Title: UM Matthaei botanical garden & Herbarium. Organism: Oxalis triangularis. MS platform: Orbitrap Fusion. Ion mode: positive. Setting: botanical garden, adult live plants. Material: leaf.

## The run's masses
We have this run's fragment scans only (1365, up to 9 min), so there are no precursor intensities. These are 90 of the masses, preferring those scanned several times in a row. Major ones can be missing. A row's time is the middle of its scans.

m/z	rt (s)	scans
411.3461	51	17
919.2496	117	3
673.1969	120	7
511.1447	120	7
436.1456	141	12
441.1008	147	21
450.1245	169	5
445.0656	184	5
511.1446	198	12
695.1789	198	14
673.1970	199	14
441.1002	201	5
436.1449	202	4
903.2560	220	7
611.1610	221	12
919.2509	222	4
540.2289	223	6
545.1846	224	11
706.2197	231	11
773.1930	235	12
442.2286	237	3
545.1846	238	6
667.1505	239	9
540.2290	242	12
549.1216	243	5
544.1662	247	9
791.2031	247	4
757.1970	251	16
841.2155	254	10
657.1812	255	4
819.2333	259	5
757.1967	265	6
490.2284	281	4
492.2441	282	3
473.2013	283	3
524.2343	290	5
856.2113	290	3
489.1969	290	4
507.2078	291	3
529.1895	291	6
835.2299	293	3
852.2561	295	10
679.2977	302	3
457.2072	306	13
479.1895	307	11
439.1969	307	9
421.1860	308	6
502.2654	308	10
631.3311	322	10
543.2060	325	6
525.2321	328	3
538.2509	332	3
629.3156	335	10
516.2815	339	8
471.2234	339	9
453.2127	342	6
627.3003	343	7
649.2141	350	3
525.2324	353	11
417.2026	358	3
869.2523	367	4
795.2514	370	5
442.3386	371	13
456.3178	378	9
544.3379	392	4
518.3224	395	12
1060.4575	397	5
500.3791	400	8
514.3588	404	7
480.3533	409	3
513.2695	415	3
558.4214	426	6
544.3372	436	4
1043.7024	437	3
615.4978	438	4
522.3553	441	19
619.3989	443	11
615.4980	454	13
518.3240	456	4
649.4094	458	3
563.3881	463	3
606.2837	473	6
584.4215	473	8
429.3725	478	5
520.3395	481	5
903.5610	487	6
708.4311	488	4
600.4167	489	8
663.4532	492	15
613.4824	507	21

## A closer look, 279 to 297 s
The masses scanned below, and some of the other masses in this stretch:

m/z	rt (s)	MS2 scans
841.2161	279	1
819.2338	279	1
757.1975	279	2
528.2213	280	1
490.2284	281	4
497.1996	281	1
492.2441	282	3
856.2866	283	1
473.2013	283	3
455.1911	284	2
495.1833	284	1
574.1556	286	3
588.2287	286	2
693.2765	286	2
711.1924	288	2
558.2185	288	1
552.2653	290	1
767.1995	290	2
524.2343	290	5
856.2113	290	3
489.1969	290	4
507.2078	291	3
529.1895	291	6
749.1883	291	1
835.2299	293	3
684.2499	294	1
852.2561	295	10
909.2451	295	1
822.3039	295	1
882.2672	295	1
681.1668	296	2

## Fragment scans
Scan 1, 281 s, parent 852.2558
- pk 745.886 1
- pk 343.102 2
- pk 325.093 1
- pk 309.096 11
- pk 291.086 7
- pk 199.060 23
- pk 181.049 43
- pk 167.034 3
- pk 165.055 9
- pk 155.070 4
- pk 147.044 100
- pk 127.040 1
Ion C38H46NO21+, likely [M+NH4]+ of C38H42O21; structure open.
Assigned peaks:
147.044 = C9H7O2+
155.070 = C8H11O3+
165.055 = C9H9O3+
181.049 = C9H9O4+
199.060 = C9H11O5+
309.096 = C15H17O7+

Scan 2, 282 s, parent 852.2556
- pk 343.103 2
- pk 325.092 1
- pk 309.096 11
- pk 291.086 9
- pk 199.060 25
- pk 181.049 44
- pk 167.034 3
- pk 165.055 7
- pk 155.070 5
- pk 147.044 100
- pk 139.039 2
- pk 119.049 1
Ion C38H46NO21+, likely [M+NH4]+ of C38H42O21; structure open.
Assigned peaks:
147.044 = C9H7O2+
155.070 = C8H11O3+
165.055 = C9H9O3+
181.049 = C9H9O4+
199.060 = C9H11O5+
291.086 = C15H15O6+
309.096 = C15H17O7+

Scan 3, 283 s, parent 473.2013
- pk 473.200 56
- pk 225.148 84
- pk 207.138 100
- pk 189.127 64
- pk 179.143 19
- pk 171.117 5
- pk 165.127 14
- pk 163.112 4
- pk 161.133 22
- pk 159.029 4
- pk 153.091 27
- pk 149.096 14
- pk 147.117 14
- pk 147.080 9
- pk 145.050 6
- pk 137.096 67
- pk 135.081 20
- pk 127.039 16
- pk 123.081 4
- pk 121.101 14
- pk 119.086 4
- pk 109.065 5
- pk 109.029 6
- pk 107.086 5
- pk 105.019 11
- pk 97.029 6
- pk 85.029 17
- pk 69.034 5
Neutral losses: C12H20O10 to 149.096. Tentative formulas, best first: C22H33O11+ 0.89. The first would be C22H32O11 as [M+H]+. Assuming C22H33O11+: fragment formulas: 225.148 C13H21O3+, 207.138 C13H19O2+, 189.127 C13H17O+, 179.143 C12H19O+, 171.117 C13H15+, 165.127 C11H17O+, 163.112 C11H15O+, 161.133 C12H17+, 159.029 C6H7O5+, 153.091 C9H13O2+, 149.096 C10H13O+, 147.117 C11H15+, 147.080 C10H11O+, 145.050 C6H9O4+, 137.096 C9H13O+, 135.081 C9H11O+, 127.039 C6H7O3+, 123.081 C8H11O+, 121.101 C9H13+, 119.086 C9H11+, 109.065 C7H9O+, 109.029 C6H5O2+, 107.086 C8H11+, 105.019 C3H5O4+, 97.029 C5H5O2+, 85.029 C4H5O2+, 69.034 C4H5O+.

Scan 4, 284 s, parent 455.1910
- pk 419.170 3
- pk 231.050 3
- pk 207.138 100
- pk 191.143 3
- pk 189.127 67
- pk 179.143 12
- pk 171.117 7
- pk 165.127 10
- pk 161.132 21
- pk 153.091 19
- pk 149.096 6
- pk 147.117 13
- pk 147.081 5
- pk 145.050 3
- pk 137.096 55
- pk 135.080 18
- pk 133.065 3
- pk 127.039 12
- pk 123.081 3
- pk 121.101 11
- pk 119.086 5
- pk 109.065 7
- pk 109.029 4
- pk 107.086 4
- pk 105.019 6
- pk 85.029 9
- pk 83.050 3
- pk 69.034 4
Ion formula C22H31O10+; adduct and structure open.
Assigned peaks:
69.034 = C4H5O+
85.029 = C4H5O2+
105.019 = C3H5O4+
107.086 = C8H11+
109.065 = C7H9O+
119.086 = C9H11+
121.101 = C9H13+
127.039 = C6H7O3+
135.080 = C9H11O+
137.096 = C9H13O+
147.081 = C10H11O+
147.117 = C11H15+
149.096 = C10H13O+
153.091 = C9H13O2+
161.132 = C12H17+
165.127 = C11H17O+
171.117 = C13H15+
179.143 = C12H19O+
189.127 = C13H17O+
207.138 = C13H19O2+

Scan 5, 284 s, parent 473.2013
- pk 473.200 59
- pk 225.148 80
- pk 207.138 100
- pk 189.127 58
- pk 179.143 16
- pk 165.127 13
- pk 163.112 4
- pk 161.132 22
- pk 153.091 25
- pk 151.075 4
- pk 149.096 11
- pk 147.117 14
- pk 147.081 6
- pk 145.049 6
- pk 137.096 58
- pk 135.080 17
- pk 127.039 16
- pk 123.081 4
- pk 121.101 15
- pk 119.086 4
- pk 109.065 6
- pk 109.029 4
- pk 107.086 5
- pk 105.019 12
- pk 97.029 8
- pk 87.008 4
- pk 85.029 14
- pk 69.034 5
Neutral losses: C12H20O10 to 149.096. Tentative formulas, best first: C22H33O11+ 0.89. The first would be C22H32O11 as [M+H]+. Assuming C22H33O11+: assigned ions: 225.148 C13H21O3+, 207.138 C13H19O2+, 189.127 C13H17O+, 179.143 C12H19O+, 165.127 C11H17O+, 161.132 C12H17+, 153.091 C9H13O2+, 151.075 C9H11O2+, 149.096 C10H13O+, 147.117 C11H15+, 147.081 C10H11O+, 145.049 C6H9O4+, 137.096 C9H13O+, 135.080 C9H11O+, 127.039 C6H7O3+, 121.101 C9H13+, 119.086 C9H11+, 109.065 C7H9O+, 109.029 C6H5O2+, 107.086 C8H11+, 105.019 C3H5O4+, 97.029 C5H5O2+, 85.029 C4H5O2+, 69.034 C4H5O+.

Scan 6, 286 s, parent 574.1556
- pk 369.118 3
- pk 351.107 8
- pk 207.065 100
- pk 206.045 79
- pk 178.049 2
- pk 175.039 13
Ion C27H28NO13+, likely [M+H]+ of C27H27NO13; structure open.
Assigned peaks:
175.039 = C10H7O3+
206.045 = C10H8NO4+
207.065 = C11H11O4+
351.107 = C17H19O8+

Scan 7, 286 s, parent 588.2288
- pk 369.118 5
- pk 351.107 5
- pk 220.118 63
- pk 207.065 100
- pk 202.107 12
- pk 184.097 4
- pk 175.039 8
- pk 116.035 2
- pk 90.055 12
Ion C26H38NO14+, likely [M+H]+ of C26H37NO14; structure open.
Assigned peaks:
90.055 = C3H8NO2+
175.039 = C10H7O3+
184.097 = C9H14NO3+
202.107 = C9H16NO4+
207.065 = C11H11O4+
220.118 = C9H18NO5+
351.107 = C17H19O8+
369.118 = C17H21O9+

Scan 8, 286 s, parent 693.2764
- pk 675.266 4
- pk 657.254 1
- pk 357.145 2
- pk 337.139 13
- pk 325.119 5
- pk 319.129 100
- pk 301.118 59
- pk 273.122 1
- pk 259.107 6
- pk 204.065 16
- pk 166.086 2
Ion C35H41N4O11+, likely [M+H]+ of C35H40N4O11; structure open.
Candidates for C35H40N4O11 [M+H]+, with the chance of each:
COC(=O)C1C(=O)c2c([nH]c(Cc3[nH]c(C=O)c(C)c3CCO)c2C)C1c1[nH]c(C=C2NC(=O)C(C(O)CO)=C2CO)c(C)c1CCC(=O)O (in silico) 0.11
not listed 0.89
Assigned peaks:
204.065 = C11H10NO3+
259.107 = C14H15N2O3+
301.118 = C16H17N2O4+
319.129 = C16H19N2O5+
325.119 = C18H17N2O4+
337.139 = C16H21N2O6+

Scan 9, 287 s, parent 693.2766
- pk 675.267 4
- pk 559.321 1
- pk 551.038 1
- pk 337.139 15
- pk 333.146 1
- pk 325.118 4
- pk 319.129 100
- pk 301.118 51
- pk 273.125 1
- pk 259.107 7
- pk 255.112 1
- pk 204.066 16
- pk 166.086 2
Ion C35H41N4O11+, likely [M+H]+ of C35H40N4O11; structure open.
Candidates for C35H40N4O11 [M+H]+, with the chance of each:
COC(=O)C1C(=O)c2c([nH]c(Cc3[nH]c(C=O)c(C)c3CCO)c2C)C1c1[nH]c(C=C2NC(=O)C(C(O)CO)=C2CO)c(C)c1CCC(=O)O (in silico) 0.11
not listed 0.89
Assigned peaks:
204.066 = C11H10NO3+
301.118 = C16H17N2O4+
319.129 = C16H19N2O5+
325.118 = C18H17N2O4+
337.139 = C16H21N2O6+
675.267 = C35H39N4O10+

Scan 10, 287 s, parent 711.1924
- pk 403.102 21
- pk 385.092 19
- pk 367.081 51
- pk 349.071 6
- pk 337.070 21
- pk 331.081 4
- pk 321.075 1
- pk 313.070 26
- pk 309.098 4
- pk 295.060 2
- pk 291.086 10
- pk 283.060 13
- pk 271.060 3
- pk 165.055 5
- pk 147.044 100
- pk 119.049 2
Ion C35H35O16+, likely [M+H]+ of C35H34O16; structure open. Class: Flavonoids.
Assigned peaks:
147.044 = C9H7O2+
165.055 = C9H9O3+
283.060 = C16H11O5+
291.086 = C15H15O6+
313.070 = C17H13O6+
337.070 = C19H13O6+
349.071 = C20H13O6+
367.081 = C20H15O7+
385.092 = C20H17O8+
403.102 = C20H19O9+

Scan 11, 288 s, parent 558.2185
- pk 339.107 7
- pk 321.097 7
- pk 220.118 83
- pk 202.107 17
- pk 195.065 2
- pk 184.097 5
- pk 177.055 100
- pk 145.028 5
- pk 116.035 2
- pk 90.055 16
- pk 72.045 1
Ion formula C25H36NO13+; adduct and structure open.
Assigned peaks:
90.055 = C3H8NO2+
145.028 = C9H5O2+
177.055 = C10H9O3+
184.097 = C9H14NO3+
202.107 = C9H16NO4+
220.118 = C9H18NO5+
321.097 = C16H17O7+
339.107 = C16H19O8+

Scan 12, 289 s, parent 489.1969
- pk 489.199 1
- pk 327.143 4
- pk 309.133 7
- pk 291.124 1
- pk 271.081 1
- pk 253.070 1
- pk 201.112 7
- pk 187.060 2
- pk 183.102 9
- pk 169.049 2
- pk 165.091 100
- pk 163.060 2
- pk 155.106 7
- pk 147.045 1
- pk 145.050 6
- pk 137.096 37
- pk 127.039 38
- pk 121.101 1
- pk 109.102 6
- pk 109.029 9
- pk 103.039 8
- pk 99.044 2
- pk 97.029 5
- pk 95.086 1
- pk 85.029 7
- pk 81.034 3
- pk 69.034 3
Ion formula C22H33O12+; adduct and structure open.
Assigned peaks:
85.029 = C4H5O2+
97.029 = C5H5O2+
103.039 = C4H7O3+
109.029 = C6H5O2+
109.102 = C8H13+
127.039 = C6H7O3+
137.096 = C9H13O+
145.050 = C6H9O4+
155.106 = C9H15O2+
165.091 = C10H13O2+
183.102 = C10H15O3+
201.112 = C10H17O4+
309.133 = C16H21O6+
489.199 = C22H33O12+ precursor

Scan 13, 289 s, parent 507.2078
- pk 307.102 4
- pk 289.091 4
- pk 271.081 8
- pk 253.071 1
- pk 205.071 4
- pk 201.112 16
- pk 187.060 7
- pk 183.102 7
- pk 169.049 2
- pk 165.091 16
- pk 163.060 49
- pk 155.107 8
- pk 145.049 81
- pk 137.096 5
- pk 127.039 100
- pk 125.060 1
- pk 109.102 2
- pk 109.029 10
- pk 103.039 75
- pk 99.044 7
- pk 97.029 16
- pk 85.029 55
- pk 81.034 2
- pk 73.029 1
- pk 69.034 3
Ion C22H35O13+, likely [M+H]+ of C22H34O13; structure open. Class: Saccharolipids.
Assigned peaks:
85.029 = C4H5O2+
97.029 = C5H5O2+
99.044 = C5H7O2+
103.039 = C4H7O3+
109.029 = C6H5O2+
127.039 = C6H7O3+
137.096 = C9H13O+
145.049 = C6H9O4+
155.107 = C9H15O2+
163.060 = C6H11O5+
165.091 = C10H13O2+
183.102 = C10H15O3+
187.060 = C8H11O5+
201.112 = C10H17O4+
271.081 = C12H15O7+

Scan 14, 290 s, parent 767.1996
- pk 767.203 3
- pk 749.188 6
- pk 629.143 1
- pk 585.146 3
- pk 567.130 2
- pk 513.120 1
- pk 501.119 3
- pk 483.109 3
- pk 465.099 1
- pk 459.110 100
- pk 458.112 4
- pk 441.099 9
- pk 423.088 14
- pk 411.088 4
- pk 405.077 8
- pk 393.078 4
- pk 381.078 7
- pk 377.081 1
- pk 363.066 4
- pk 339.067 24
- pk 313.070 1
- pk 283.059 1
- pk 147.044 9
Ion formula C34H39O20+; adduct and structure open. This scan alone may not settle the call.

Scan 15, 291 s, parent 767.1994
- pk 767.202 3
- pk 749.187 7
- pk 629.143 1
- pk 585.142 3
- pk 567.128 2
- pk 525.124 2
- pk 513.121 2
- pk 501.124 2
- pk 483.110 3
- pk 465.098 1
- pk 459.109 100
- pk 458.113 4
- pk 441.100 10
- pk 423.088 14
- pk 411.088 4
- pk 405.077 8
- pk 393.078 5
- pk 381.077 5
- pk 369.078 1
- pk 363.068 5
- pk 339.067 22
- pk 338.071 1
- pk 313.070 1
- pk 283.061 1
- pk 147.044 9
Tentative composition C34H39O20+. This scan alone may not settle the call.

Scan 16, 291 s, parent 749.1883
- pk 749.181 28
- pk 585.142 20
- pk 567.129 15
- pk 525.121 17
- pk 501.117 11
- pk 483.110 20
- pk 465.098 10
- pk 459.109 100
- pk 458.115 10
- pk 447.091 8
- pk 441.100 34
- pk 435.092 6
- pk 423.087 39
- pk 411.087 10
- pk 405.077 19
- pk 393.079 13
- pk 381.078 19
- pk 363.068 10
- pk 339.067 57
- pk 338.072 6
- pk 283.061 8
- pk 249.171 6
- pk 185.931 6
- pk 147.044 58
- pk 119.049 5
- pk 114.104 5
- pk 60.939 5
Tentative formulas, best first: C29H37N2O21+ 0.21.

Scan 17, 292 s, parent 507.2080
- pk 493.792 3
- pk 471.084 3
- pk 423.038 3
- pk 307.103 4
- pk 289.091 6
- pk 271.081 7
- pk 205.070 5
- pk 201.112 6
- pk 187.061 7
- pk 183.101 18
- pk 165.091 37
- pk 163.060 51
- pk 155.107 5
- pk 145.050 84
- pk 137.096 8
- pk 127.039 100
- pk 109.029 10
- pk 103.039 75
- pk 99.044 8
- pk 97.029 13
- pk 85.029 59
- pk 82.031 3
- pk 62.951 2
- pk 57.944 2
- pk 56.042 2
Ion C22H35O13+, likely [M+H]+ of C22H34O13; structure open.
Assigned peaks:
85.029 = C4H5O2+
97.029 = C5H5O2+
99.044 = C5H7O2+
103.039 = C4H7O3+
109.029 = C6H5O2+
127.039 = C6H7O3+
137.096 = C9H13O+
145.050 = C6H9O4+
155.107 = C9H15O2+
163.060 = C6H11O5+
165.091 = C10H13O2+
183.101 = C10H15O3+
187.061 = C8H11O5+
201.112 = C10H17O4+
205.070 = C8H13O6+
271.081 = C12H15O7+
289.091 = C12H17O8+

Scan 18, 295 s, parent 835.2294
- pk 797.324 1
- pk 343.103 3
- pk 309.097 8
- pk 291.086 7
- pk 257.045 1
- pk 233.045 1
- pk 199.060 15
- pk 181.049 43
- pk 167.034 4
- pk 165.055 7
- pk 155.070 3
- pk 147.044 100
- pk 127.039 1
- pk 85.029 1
This mass peaks at the same time as that of scan 1, and the two masses fit one molecule, C38H42O21, as [M+NH4]+ there and [M+H]+ here. Without that clue: Ion C36H44NaO21+, likely [M+Na]+ of C36H44O21; structure open. This scan alone may not settle the call.
Candidates for C36H44O21 [M+Na]+, with the chance of each:
COc1cc(O)c2c(=O)c(OC3OC(COC4OC(C)C(OC(C)=O)C(OC5OC(C)C(O)C(O)C5O)C4O)C(O)C(O)C3O)c(-c3ccc(O)c(O)c3)oc2c1 0.14
not listed 0.86
Assigned peaks:
147.044 = C9H7O2+
165.055 = C9H9O3+
181.049 = C9H9O4+
199.060 = C9H11O5+
291.086 = C13H16NaO6+
309.097 = C15H17O7+

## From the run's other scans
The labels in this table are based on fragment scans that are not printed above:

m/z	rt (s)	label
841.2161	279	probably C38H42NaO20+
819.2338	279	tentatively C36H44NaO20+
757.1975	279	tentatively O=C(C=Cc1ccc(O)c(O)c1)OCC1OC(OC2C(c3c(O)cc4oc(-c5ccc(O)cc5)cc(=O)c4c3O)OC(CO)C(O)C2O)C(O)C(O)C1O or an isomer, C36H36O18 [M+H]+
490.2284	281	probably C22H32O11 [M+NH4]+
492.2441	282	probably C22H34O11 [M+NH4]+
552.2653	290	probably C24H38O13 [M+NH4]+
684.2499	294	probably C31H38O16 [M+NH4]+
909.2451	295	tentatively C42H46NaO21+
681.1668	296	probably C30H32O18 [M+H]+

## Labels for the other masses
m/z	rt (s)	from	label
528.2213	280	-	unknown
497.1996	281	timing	probably [M+Na]+ of the molecule that gives 492.2441 (C22H34O11)
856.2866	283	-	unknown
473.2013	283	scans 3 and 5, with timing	probably [M+H]+ of the molecule that gives 490.2284 (C22H32O11)
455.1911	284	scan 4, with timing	probably [M+H-H2O]+ of the molecule that gives 490.2284 (C22H32O11)
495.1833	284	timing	probably [M+Na]+ of the molecule that gives 490.2284 (C22H32O11)
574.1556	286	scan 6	probably C27H27NO13 [M+H]+
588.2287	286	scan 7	probably C26H37NO14 [M+H]+
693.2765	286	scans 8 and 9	probably C35H40N4O11 [M+H]+
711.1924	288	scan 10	probably C35H34O16 [M+H]+
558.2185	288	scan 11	C25H36NO13+
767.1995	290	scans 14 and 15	probably C34H39O20+
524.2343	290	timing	probably [M+NH4]+ of the molecule that gives 507.2078 (C22H34O13)
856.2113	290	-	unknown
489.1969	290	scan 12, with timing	probably [M+H-H2O]+ of the molecule that gives 507.2078 (C22H34O13)
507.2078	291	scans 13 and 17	probably C22H34O13 [M+H]+
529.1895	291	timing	probably [M+Na]+ of the molecule that gives 507.2078 (C22H34O13)
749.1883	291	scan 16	unknown
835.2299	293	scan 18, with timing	probably C36H44O21 [M+Na]+, though it may just be [M+H]+ of the molecule that gives 852.2561 (C38H42O21)
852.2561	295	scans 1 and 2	probably C38H42O21 [M+NH4]+
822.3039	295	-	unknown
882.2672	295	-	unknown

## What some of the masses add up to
- At 281 s, 4 masses probably come from one molecule, C22H32O11: 490.2284 [M+NH4]+, 473.2013 [M+H]+, 495.1833 [M+Na]+ and 455.1911 [M+H-H2O]+.
- At 282 s, 2 masses probably come from one molecule, C22H34O11: 492.2441 [M+NH4]+ and 497.1996 [M+Na]+.
- At 291 s, 4 masses probably come from one molecule, C22H34O13: 507.2078 [M+H]+, 529.1895 [M+Na]+, 524.2343 [M+NH4]+ and 489.1969 [M+H-H2O]+.